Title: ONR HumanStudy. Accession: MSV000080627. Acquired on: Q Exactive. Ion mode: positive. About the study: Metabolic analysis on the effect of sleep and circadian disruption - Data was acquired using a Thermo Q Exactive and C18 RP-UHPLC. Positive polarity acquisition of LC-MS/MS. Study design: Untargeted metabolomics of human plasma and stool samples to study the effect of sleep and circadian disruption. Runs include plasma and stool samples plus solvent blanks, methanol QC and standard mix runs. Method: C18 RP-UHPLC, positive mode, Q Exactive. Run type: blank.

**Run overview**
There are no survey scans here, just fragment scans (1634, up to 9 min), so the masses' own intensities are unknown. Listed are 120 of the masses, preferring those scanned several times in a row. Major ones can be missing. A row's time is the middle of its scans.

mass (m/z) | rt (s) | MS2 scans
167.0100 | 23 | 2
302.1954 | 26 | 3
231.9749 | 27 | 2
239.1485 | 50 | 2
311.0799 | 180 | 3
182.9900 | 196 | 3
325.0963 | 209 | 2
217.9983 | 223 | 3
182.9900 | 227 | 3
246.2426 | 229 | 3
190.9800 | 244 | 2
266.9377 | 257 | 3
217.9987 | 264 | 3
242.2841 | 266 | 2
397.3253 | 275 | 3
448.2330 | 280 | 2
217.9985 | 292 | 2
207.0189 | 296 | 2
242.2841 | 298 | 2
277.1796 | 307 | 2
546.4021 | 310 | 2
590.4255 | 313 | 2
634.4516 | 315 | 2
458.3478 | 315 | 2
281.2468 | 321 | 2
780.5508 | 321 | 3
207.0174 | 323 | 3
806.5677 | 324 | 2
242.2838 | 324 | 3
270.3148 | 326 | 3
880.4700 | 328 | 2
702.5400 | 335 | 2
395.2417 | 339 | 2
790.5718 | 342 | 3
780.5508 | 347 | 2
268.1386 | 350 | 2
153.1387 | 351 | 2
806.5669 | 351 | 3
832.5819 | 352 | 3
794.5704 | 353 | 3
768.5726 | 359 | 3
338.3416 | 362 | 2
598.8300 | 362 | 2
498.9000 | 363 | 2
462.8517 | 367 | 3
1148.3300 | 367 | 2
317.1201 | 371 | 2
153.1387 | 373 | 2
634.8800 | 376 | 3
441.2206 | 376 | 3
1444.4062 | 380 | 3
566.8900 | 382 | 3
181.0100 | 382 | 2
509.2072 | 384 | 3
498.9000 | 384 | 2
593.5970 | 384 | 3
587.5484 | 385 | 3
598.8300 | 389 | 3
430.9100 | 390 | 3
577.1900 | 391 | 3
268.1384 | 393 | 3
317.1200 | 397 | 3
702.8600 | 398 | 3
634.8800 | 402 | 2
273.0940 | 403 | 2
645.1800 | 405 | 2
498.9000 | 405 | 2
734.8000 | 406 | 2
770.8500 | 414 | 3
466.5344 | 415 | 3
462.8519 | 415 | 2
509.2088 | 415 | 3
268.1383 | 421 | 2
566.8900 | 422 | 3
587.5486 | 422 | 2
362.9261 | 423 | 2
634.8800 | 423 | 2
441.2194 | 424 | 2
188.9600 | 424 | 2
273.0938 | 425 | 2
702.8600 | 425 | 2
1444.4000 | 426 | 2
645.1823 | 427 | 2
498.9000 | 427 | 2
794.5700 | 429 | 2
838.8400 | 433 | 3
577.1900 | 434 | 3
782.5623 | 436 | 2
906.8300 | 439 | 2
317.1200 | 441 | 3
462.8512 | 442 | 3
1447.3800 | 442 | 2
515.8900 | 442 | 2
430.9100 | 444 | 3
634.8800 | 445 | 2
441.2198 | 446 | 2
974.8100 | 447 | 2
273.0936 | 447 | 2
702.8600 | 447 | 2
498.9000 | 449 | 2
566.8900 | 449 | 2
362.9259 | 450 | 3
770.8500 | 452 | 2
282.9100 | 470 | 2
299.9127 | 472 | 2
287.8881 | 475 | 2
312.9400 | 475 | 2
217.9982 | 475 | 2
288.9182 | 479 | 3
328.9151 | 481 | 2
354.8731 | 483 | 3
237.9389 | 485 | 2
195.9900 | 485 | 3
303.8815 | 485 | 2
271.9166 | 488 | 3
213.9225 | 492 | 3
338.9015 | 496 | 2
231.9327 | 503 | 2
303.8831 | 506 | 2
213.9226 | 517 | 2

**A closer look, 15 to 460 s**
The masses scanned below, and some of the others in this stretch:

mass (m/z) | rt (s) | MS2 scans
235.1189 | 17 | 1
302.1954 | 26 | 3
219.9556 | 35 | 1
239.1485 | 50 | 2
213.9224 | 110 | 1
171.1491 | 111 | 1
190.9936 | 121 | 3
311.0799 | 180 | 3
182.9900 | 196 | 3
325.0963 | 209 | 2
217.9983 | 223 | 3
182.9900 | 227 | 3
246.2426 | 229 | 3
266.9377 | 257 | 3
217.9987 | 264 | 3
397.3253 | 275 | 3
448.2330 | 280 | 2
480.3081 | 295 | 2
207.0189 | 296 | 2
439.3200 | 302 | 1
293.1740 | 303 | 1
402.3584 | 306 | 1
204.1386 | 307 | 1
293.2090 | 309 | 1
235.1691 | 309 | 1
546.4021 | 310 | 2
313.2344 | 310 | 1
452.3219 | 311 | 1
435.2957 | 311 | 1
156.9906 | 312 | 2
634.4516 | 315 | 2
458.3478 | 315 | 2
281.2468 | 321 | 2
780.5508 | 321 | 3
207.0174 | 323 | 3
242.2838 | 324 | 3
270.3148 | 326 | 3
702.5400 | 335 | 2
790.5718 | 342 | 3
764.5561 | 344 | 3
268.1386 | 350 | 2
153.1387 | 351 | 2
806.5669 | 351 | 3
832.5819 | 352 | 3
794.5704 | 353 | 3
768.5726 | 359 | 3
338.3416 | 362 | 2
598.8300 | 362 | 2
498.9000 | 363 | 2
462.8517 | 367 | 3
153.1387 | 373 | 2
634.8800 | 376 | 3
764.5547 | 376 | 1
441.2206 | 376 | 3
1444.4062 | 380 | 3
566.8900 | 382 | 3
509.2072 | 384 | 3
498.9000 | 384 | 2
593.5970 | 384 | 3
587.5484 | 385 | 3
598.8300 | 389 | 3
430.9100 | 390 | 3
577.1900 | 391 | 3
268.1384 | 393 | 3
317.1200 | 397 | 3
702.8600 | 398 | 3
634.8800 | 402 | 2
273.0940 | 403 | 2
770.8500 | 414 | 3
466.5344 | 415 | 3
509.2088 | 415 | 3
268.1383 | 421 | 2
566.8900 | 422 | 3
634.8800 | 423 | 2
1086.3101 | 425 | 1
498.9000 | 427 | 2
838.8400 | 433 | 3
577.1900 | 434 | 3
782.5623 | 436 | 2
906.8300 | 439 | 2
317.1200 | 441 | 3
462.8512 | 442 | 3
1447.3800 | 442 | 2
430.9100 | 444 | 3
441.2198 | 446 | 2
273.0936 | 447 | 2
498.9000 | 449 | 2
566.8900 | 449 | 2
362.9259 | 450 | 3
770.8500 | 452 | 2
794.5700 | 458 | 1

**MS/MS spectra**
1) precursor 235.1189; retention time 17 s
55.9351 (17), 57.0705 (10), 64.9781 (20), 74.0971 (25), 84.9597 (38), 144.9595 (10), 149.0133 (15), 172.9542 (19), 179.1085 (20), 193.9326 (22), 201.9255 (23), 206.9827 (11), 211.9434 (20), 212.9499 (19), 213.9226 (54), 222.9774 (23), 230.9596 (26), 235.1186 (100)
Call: Ion formula probably C11H15N4O2+. The call may need more than this one scan. Much of the strong signal is not assigned to this ion.

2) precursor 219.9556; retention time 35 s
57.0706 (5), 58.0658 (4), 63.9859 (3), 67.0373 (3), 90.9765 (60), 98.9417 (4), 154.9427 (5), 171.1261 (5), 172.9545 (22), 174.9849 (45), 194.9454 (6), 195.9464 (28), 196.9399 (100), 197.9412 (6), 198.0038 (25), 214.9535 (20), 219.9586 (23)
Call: Reads as inorganic or metal-containing ion. (p = 0.80)

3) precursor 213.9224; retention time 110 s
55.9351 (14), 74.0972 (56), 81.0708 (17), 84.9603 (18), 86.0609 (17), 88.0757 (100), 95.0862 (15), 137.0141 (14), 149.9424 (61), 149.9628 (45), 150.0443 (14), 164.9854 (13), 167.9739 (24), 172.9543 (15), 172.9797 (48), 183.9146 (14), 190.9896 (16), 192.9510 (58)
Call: Reads as inorganic or metal-containing ion. (p = 0.80)

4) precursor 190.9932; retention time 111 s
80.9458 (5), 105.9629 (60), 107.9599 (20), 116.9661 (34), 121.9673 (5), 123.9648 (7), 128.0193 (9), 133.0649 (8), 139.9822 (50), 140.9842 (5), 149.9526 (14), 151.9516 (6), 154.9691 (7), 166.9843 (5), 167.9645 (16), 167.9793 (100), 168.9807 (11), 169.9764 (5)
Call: Reads as inorganic or metal-containing ion. (p = 0.80)

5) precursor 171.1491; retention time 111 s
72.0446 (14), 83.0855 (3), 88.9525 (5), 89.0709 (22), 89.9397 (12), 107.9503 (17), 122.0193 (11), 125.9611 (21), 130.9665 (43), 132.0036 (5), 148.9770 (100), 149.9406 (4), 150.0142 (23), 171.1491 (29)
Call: Ion formula probably C9H19N2O+. Much of the strong signal is not assigned to this ion.

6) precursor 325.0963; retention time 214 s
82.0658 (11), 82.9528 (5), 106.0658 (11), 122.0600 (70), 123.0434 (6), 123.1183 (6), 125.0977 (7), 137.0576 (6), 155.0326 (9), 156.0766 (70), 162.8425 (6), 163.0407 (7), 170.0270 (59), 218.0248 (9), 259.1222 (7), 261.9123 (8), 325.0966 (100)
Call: Likely formula C13H16N4O4S ([M+H]+, ion C13H17N4O4S+). (p = 0.97). Likely class: Benzene and substituted derivatives.
Peak assignments: 325.0966: C13H17N4O4S+ (precursor); 218.0248: C9H6N4OS+•; 170.0270: C7H8NO2S+; 156.0766: C6H10N3O2+; 155.0326: C5H5N3O3+•; 123.0434: C7H7O2+; 122.0600: C7H8NO+; 106.0658: C7H8N+; 82.0658: C5H8N+
Structure candidates for C13H16N4O4S [M+H]+, most likely first: CNc1ccc(S(=O)(=O)Nc2cc(OC)nc(OC)n2)cc1 (in silico): 15%; none of these: 85%

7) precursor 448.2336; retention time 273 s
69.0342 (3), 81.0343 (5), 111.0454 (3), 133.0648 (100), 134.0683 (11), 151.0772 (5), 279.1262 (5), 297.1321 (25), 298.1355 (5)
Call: Likely formula C24H30O7 ([M+NH4]+, ion C24H34NO7+). (p = 0.91). Likely class: Benzene and substituted derivatives.
Peak assignments: 297.1321: C15H21O6+; 133.0648: C9H9O+; 81.0343: C5H5O+

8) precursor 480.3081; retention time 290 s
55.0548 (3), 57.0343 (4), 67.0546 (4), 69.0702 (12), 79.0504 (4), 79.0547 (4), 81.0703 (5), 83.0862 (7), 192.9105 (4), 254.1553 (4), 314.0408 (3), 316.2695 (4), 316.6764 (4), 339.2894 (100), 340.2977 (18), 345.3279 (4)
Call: lysophosphatidylethanolamine; LPE 18:1; C23H46NO7P; [M+H]+.
Peak assignments: 339.2894: C21H39O3+; 83.0862: C6H11+; 81.0703: C6H9+; 69.0702: C5H9+; 57.0343: C3H5O+

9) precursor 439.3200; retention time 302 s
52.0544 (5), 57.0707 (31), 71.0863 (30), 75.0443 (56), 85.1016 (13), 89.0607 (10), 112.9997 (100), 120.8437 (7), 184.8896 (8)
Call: Tentatively mLPA(O-18:0), CCCCCCCCCCCCCCCCCCOCC(O)COP(=O)(O)OC or a related isomer (C22H47O6P, [M+H]+). (p = 0.68). Likely class: Glycerophospholipids.
Peak assignments: 112.9997: CH6O4P+; 85.1016: C6H13+; 75.0443: C3H7O2+; 71.0863: C5H11+; 57.0707: C4H9+

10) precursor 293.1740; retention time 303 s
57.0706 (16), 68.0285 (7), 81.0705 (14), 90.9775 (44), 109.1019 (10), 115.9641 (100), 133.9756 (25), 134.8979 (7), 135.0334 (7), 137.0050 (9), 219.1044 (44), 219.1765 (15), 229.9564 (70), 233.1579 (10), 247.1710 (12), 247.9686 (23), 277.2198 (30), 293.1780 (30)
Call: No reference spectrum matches. No formula scored well.

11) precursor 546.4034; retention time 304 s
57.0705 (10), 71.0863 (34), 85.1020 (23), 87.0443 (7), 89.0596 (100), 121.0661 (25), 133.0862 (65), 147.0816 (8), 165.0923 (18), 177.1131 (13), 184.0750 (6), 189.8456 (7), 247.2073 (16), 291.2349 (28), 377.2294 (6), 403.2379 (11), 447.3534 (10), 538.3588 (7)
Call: Likely formula C29H52O8 ([M+NH4]+, ion C29H56NO8+). (p = 0.96). Likely class: Phenol ethers.
Peak assignments: 184.0750: C12H10NO+; 87.0443: C4H7O2+; 85.1020: C6H13+; 71.0863: C5H11+; 57.0705: C4H9+
Structure candidates for C29H52O8 [M+NH4]+, most likely first: CCCCCCCCCc1ccc(OCCOCCOCCOCCOCCOCCOCCO)cc1: 49%; CCCCCCC(C)(C)c1ccc(OCCOCCOCCOCCOCCOCCOCCO)cc1: 6%; CCC(C)CCC(CC)c1ccc(OCCOCCOCCOCCOCCOCCOCCO)cc1: 5%; CC(C)CCCCCCc1ccc(OCCOCCOCCOCCOCCOCCOCCO)cc1: 3%; none of these: 37%

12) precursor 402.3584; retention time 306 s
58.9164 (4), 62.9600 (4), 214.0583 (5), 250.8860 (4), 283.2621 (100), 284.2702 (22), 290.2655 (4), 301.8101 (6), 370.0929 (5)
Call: Tentatively 2-hexadecanoyloxyethyl-bis(2-hydroxyethyl)-methylazanium, CCCCCCCCCCCCCCCC(=O)OCC[N+](C)(CCO)CCO or a related isomer (C23H48NO4, [M]+). This scan alone may not settle the call. (p = 0.63).
Peak assignments: 283.2621: C18H35O2+

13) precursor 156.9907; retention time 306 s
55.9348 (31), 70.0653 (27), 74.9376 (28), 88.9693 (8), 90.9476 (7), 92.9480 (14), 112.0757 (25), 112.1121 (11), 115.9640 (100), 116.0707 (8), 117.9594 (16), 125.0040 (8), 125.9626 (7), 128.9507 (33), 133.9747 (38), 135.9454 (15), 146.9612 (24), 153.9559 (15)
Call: Reads as inorganic or metal-containing ion. (p = 0.80)

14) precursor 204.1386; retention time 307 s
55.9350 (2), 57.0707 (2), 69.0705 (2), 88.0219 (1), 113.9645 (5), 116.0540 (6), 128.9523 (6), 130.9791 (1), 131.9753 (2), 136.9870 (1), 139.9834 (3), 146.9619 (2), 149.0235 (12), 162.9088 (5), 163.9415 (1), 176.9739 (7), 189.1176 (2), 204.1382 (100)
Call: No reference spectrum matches. No formula scored well.

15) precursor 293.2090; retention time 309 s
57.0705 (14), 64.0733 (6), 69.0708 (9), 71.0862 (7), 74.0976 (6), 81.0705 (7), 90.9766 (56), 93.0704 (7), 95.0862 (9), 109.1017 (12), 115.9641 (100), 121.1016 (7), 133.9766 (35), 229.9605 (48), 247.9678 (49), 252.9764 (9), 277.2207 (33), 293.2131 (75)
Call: Ion formula probably C18H29O3+. This scan alone may not settle the call. Much of the strong signal is not assigned to this ion.

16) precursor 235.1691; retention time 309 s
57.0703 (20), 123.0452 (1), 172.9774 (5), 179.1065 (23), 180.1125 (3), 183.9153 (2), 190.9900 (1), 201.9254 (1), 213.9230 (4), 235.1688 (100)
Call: Likely 3,5-Ditert-butyl-4-hydroxybenzaldehyde, CC(C)(C)c1cc(C=O)cc(C(C)(C)C)c1O (C15H22O2, [M+H]+). (p = 0.83).
Peak assignments: 235.1688: C15H23O2+ (precursor); 179.1065: C11H15O2+ (*c1cc(C=O)cc(C(C)(C)C)c1O); 57.0703: C4H9+ (*C(C)(C)C)
Structure candidates for C15H22O2 [M+H]+, most likely first: 3,5-Ditert-butyl-4-hydroxybenzaldehyde, CC(C)(C)c1cc(C=O)cc(C(C)(C)C)c1O: 83%; 3,5-Di-tert-butylsalicylaldehyde, CC(C)(C)c1cc(C=O)c(O)c(C(C)(C)C)c1: 8%; none of these: 9%

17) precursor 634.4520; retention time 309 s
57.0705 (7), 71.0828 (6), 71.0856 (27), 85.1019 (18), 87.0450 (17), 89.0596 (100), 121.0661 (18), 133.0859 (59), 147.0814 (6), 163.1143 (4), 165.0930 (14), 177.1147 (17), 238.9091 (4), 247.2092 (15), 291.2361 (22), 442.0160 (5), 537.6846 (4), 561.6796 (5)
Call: C33H60O10, [M+NH4]+: Nonoxynol-9 or an isomer (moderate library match). CCCCCCCCCc1ccc(OCCOCCOCCOCCOCCOCCOCCOCCOCCO)cc1. Belongs to Phenol ethers.
Peak assignments: 177.1147: C11H15NO+•; 147.0814: C10H11O+; 133.0859: C6H13O3+; 89.0596: C4H9O2+; 87.0450: C4H7O2+; 85.1019: C6H13+; 71.0856: C5H11+; 57.0705: C4H9+

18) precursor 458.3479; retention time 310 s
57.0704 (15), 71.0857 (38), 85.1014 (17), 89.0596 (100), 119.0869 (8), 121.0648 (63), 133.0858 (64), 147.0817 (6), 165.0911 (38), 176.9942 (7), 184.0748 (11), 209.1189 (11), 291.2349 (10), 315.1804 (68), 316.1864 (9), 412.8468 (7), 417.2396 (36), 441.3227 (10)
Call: Likely formula C25H44O6 ([M+NH4]+, ion C25H48NO6+). (p = 0.95). Likely class: Benzene and substituted derivatives.
Peak assignments: 441.3227: C25H45O6+; 315.1804: C16H27O6+; 209.1189: C15H15N+•; 184.0748: C12H10NO+; 165.0911: C10H13O2+; 121.0648: C8H9O+; 85.1014: C6H13+; 71.0857: C5H11+; 57.0704: C4H9+
Structure candidates for C25H44O6 [M+NH4]+, most likely first: CCCCCCC(C)(C)c1ccc(OCCOCCOCCOCCOCCO)cc1: 28%; CCCCCCCCCc1ccc(OCCOCCOCCOCCOCCO)cc1: 14%; none of these: 58%

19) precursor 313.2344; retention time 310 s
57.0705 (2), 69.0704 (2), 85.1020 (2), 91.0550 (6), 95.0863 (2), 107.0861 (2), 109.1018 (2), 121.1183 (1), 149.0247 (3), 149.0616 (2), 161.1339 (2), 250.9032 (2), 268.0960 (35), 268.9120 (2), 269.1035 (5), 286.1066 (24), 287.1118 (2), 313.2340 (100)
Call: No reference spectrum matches. No formula scored well.

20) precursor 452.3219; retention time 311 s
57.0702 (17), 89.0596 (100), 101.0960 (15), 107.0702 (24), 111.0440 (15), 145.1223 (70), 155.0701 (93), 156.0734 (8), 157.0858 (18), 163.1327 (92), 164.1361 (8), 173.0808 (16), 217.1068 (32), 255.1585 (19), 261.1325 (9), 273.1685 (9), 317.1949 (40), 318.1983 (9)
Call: Likely Bis[2-(2-butoxyethoxy)ethyl] hexandioate, CCCCOCCOCCOC(=O)CCCCC(=O)OCCOCCOCCCC (C22H42O8, [M+NH4]+). (p = 0.71).
Peak assignments: 217.1068: C10H17O5+; 173.0808: C8H13O4+; 163.1327: C8H19O3+ (*OCCOCCOCCCC); 157.0858: C8H13O3+; 155.0701: C8H11O3+; 145.1223: C8H17O2+ (*CCOCCOCCCC); 111.0440: C6H7O2+; 107.0702: C4H11O3+; 101.0960: C6H13O+ (*CCOCCCC); 89.0596: C4H9O2+; 57.0702: C4H9+ (*CCCC)
Structure candidates for C22H42O8 [M+NH4]+, most likely first: Bis[2-(2-butoxyethoxy)ethyl] hexandioate, CCCCOCCOCCOC(=O)CCCCC(=O)OCCOCCOCCCC: 71%; bis[2-(2-butoxyethoxy)ethyl] 2-propylpropanedioate, CCCCOCCOCCOC(=O)C(CCC)C(=O)OCCOCCOCCCC: 3%; none of these: 26%

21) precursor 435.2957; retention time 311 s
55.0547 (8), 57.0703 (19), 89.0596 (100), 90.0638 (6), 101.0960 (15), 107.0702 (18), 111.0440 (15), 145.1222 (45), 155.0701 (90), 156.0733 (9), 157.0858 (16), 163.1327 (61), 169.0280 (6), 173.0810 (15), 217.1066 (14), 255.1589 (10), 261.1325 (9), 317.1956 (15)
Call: Appears at about the same time as scan 20, and together they fit one molecule, C22H42O8, as [M+NH4]+ there and [M+H]+ here. Level 2: Bis[2-(2-butoxyethoxy)ethyl] hexandioate | C22H42O8 | [M+H]+ | CCCCOCCOCCOC(=O)CCCCC(=O)OCCOCCOCCCC.
Peak assignments: 317.1956: C16H29O6+ (*CCOC(=O)CCCCC(=O)OCCOCCOCCCC); 261.1325: C12H21O6+; 217.1066: C10H17O5+; 173.0810: C8H13O4+; 163.1327: C8H19O3+ (*OCCOCCOCCCC); 157.0858: C8H13O3+; 155.0701: C8H11O3+; 145.1222: C8H17O2+ (*CCOCCOCCCC); 111.0440: C6H7O2+; 107.0702: C4H11O3+; 101.0960: C6H13O+ (*CCOCCCC); 89.0596: C4H9O2+; 57.0703: C4H9+ (*CCCC); 55.0547: C4H7+

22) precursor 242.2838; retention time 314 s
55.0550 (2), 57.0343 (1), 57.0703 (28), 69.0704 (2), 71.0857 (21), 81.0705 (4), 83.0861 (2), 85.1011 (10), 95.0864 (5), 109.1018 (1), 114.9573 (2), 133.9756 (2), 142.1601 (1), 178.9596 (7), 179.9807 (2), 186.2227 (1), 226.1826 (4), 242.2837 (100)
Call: The ion is C16H36N+. (p = 1.00). Likely class: Organonitrogen compounds.
Peak assignments: 242.2837: C16H36N+ (precursor); 186.2227: C12H28N+; 85.1011: C6H13+; 83.0861: C6H11+; 71.0857: C5H11+; 69.0704: C5H9+; 57.0703: C4H9+; 55.0550: C4H7+

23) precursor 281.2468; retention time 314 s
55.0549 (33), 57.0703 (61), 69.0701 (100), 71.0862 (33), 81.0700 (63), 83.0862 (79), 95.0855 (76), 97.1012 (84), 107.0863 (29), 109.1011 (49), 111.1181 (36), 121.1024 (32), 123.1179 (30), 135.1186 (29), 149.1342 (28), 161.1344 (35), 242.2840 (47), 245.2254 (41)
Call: The ion is C18H33O2+. (p = 1.00). Likely class: Fatty Acyls.
Peak assignments: 245.2254: C18H29+; 109.1011: C8H13+; 107.0863: C8H11+; 97.1012: C7H13+; 95.0855: C7H11+; 83.0862: C6H11+; 81.0700: C6H9+; 71.0862: C5H11+; 69.0701: C5H9+; 57.0703: C4H9+; 55.0549: C4H7+

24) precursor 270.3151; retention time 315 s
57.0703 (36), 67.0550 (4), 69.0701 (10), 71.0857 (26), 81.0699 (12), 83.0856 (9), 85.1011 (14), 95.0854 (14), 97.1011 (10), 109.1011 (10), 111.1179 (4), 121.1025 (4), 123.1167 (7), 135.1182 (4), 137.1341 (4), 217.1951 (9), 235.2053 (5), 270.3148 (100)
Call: The ion is C18H40N+. (p = 0.98). Likely class: Organonitrogen compounds.
Peak assignments: 270.3148: C18H40N+ (precursor); 97.1011: C7H13+; 85.1011: C6H13+; 83.0856: C6H11+; 71.0857: C5H11+; 69.0701: C5H9+; 57.0703: C4H9+

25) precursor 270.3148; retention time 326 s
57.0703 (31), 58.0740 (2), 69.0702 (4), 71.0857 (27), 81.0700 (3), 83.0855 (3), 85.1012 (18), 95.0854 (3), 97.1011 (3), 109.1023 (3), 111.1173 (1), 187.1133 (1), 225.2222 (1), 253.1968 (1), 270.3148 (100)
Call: The ion is C18H40N+. (p = 1.00). Likely class: Organonitrogen compounds.
Peak assignments: 270.3148: C18H40N+ (precursor); 97.1011: C7H13+; 85.1012: C6H13+; 83.0855: C6H11+; 71.0857: C5H11+; 69.0702: C5H9+; 57.0703: C4H9+

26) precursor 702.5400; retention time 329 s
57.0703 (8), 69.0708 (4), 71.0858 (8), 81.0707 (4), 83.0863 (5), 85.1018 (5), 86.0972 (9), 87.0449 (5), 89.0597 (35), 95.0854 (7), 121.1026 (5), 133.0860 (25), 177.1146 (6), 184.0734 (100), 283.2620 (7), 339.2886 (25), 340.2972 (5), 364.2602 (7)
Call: Level 4: C39H77NO7P+.
Peak assignments: 364.2602: C18H39NO4P+; 339.2886: C21H39O3+; 283.2620: C18H35O2+; 184.0734: C5H15NO4P+; 95.0854: C7H11+; 87.0449: C4H7O2+; 86.0972: C5H12N+; 85.1018: C6H13+; 83.0863: C6H11+; 81.0707: C6H9+; 71.0858: C5H11+; 69.0708: C5H9+; 57.0703: C4H9+

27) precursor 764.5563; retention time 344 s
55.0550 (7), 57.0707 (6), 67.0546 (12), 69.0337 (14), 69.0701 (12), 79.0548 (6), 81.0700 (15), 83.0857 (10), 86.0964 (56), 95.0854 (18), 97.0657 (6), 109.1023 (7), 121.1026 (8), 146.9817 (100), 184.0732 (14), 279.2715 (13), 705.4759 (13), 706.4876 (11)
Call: The ion is C42H80NNaO7P+. (p = 0.93). Likely class: Glycerophospholipids.
Peak assignments: 706.4876: C39H72NaO7P+•; 146.9817: C2H5NaO4P+; 97.0657: C6H9O+; 95.0854: C7H11+; 86.0964: C5H12N+; 83.0857: C6H11+; 81.0700: C6H9+; 79.0548: C6H7+; 69.0701: C5H9+; 69.0337: C4H5O+; 67.0546: C5H7+; 57.0707: C4H9+; 55.0550: C4H7+

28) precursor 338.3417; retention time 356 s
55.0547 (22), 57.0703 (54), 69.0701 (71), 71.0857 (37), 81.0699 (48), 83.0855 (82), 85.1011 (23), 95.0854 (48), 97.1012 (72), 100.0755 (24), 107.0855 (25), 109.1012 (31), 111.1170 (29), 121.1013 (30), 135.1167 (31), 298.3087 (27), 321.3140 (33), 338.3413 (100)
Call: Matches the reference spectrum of FA 22:1 amide: C22H43NO, ion [M+H]+. The chain is known only by its carbons and double bonds. Belongs to fatty acid amide.
Peak assignments: 338.3413: C22H44NO+ (precursor); 321.3140: C22H41O+; 135.1167: C10H15+; 121.1013: C9H13+; 111.1170: C8H15+; 109.1012: C8H13+; 107.0855: C8H11+; 100.0755: C5H10NO+; 97.1012: C7H13+; 95.0854: C7H11+; 85.1011: C6H13+; 83.0855: C6H11+; 81.0699: C6H9+; 71.0857: C5H11+; 69.0701: C5H9+; 57.0703: C4H9+; 55.0547: C4H7+

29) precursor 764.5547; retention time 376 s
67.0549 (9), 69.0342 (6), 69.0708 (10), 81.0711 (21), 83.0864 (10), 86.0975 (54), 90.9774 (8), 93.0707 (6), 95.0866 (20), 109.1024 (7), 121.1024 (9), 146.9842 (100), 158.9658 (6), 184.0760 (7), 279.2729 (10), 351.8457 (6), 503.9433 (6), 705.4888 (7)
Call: Lipid PC O-34:3 (C42H80NO7P, [M+Na]+); chains and positions are not fixed. This ion alone may not settle the call. (p = 0.91).
Peak assignments: 184.0760: C12H10NO+; 146.9842: C4H4O4P+; 93.0707: C7H9+; 83.0864: C6H11+; 69.0708: C5H9+; 69.0342: C4H5O+; 67.0549: C5H7+

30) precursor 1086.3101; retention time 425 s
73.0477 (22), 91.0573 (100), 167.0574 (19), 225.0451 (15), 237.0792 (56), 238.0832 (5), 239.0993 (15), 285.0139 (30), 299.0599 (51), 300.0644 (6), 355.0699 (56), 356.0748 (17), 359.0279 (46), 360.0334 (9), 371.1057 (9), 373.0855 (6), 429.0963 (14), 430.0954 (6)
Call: Reads as siloxane background ion. This scan alone may not settle the call. (p = 0.93)

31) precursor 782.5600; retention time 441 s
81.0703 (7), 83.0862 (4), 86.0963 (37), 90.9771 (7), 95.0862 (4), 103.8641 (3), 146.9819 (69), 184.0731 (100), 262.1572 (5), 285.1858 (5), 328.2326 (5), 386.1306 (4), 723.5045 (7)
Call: The ion is C42H82NNaO8P+. (p = 0.95). Likely class: Glycerophospholipids.
Peak assignments: 285.1858: C19H25O2+; 146.9819: C2H5NaO4P+; 95.0862: C7H11+; 86.0963: C5H12N+; 83.0862: C6H11+; 81.0703: C6H9+

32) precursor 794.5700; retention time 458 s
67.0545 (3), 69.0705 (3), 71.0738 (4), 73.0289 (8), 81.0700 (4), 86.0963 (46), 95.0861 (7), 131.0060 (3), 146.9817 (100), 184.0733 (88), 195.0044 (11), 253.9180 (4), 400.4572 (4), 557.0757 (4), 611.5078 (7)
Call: The ion is C45H81NO8P+. (p = 0.90). Likely class: Glycerophospholipids.
Peak assignments: 195.0044: C5H8O6P+; 184.0733: C5H15NO4P+; 95.0861: C7H11+; 86.0963: C5H12N+; 73.0289: C3H5O2+

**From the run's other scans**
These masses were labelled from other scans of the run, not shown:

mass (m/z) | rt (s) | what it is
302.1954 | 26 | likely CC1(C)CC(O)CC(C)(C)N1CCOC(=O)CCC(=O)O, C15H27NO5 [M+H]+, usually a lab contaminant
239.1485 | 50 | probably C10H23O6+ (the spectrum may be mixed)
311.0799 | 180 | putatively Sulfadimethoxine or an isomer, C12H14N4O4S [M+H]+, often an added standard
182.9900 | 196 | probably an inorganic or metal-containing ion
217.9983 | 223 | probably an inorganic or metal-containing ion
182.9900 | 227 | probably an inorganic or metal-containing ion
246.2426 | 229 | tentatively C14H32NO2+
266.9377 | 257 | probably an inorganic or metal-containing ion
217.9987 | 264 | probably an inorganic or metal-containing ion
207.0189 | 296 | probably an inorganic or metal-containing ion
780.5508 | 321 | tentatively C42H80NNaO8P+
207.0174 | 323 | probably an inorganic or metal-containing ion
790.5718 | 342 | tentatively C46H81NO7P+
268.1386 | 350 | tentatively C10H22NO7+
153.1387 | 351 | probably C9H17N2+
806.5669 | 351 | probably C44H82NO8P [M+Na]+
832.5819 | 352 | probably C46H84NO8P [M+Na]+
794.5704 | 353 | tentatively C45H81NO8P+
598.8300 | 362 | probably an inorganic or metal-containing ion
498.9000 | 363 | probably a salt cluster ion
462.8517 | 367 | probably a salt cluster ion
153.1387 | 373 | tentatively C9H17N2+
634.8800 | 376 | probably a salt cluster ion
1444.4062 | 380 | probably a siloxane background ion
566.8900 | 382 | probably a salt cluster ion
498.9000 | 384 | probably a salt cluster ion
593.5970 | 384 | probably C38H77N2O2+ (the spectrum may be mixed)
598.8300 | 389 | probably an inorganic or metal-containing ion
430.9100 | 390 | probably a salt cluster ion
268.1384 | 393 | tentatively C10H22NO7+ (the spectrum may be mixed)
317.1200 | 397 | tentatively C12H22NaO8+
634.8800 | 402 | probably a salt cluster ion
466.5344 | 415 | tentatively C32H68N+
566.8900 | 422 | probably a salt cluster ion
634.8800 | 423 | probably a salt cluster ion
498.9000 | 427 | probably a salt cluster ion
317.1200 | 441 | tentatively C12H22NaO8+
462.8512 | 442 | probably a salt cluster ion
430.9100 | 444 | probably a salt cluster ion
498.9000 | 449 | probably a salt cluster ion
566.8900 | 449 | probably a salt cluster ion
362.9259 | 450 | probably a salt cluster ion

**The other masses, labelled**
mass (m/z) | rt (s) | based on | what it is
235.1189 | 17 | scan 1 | tentatively C11H15N4O2+ (the spectrum may be mixed)
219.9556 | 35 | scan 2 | probably an inorganic or metal-containing ion
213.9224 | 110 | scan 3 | probably an inorganic or metal-containing ion
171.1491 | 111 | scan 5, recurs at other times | tentatively C9H19N2O+ (the spectrum may be mixed) (perhaps background, or a peak's tail)
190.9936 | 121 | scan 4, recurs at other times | probably an inorganic or metal-containing ion (perhaps background, or a peak's tail)
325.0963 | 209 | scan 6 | probably C13H16N4O4S [M+H]+
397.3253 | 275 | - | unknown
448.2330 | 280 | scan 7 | probably C24H30O7 [M+NH4]+
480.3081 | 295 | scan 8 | LPE 18:1, C23H46NO7P [M+H]+
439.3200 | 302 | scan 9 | tentatively mLPA(O-18:0) or an isomer, C22H47O6P [M+H]+
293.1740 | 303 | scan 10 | unknown
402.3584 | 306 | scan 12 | tentatively 2-hexadecanoyloxyethyl-bis(2-hydroxyethyl)-methylazanium or an isomer, C23H48NO4 [M]+, usually a lab contaminant
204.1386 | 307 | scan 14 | unknown
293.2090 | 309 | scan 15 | tentatively C18H29O3+ (the spectrum may be mixed)
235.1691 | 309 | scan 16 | likely 3,5-Ditert-butyl-4-hydroxybenzaldehyde, C15H22O2 [M+H]+, usually a lab contaminant
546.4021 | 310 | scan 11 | probably C29H52O8 [M+NH4]+, in a PEG-type series, so probably a contaminant
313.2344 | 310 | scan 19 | unknown
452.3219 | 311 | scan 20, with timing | probably [M+NH4]+ of the molecule that gives 435.2957 (putatively Bis[2-(2-butoxyethoxy)ethyl] hexandioate), usually a lab contaminant
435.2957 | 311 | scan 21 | putatively Bis[2-(2-butoxyethoxy)ethyl] hexandioate, C22H42O8 [M+H]+, usually a lab contaminant
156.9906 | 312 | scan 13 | probably an inorganic or metal-containing ion
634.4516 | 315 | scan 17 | tentatively Nonoxynol-9 or an isomer, C33H60O10 [M+NH4]+, usually a lab contaminant
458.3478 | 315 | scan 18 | probably C25H44O6 [M+NH4]+, in a PEG-type series, so probably a contaminant
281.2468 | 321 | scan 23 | C18H33O2+
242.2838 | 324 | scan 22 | C16H36N+
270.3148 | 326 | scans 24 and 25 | C18H40N+
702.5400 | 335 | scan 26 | C39H77NO7P+
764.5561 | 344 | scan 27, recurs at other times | C42H80NNaO7P+ (perhaps background, or a peak's tail)
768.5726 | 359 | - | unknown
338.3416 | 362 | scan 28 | putatively FA 22:1 amide, C22H43NO [M+H]+, usually a lab contaminant
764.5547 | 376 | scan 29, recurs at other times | likely PC O-34:3, C42H80NO7P [M+Na]+ (perhaps background, or a peak's tail)
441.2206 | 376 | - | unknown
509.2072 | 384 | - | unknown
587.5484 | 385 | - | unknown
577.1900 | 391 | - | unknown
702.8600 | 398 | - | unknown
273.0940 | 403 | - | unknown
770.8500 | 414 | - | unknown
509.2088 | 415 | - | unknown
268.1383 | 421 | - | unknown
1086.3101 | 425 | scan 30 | probably a siloxane background ion
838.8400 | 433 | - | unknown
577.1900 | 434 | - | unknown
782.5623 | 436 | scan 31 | C42H82NNaO8P+
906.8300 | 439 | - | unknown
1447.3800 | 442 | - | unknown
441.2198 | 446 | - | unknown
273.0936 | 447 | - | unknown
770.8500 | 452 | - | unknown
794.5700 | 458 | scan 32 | C45H81NO8P+

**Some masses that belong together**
- At 311 s, 2 masses probably come from one molecule, putatively Bis[2-(2-butoxyethoxy)ethyl] hexandioate (C22H42O8), usually a lab contaminant: 435.2957 [M+H]+ and 452.3219 [M+NH4]+.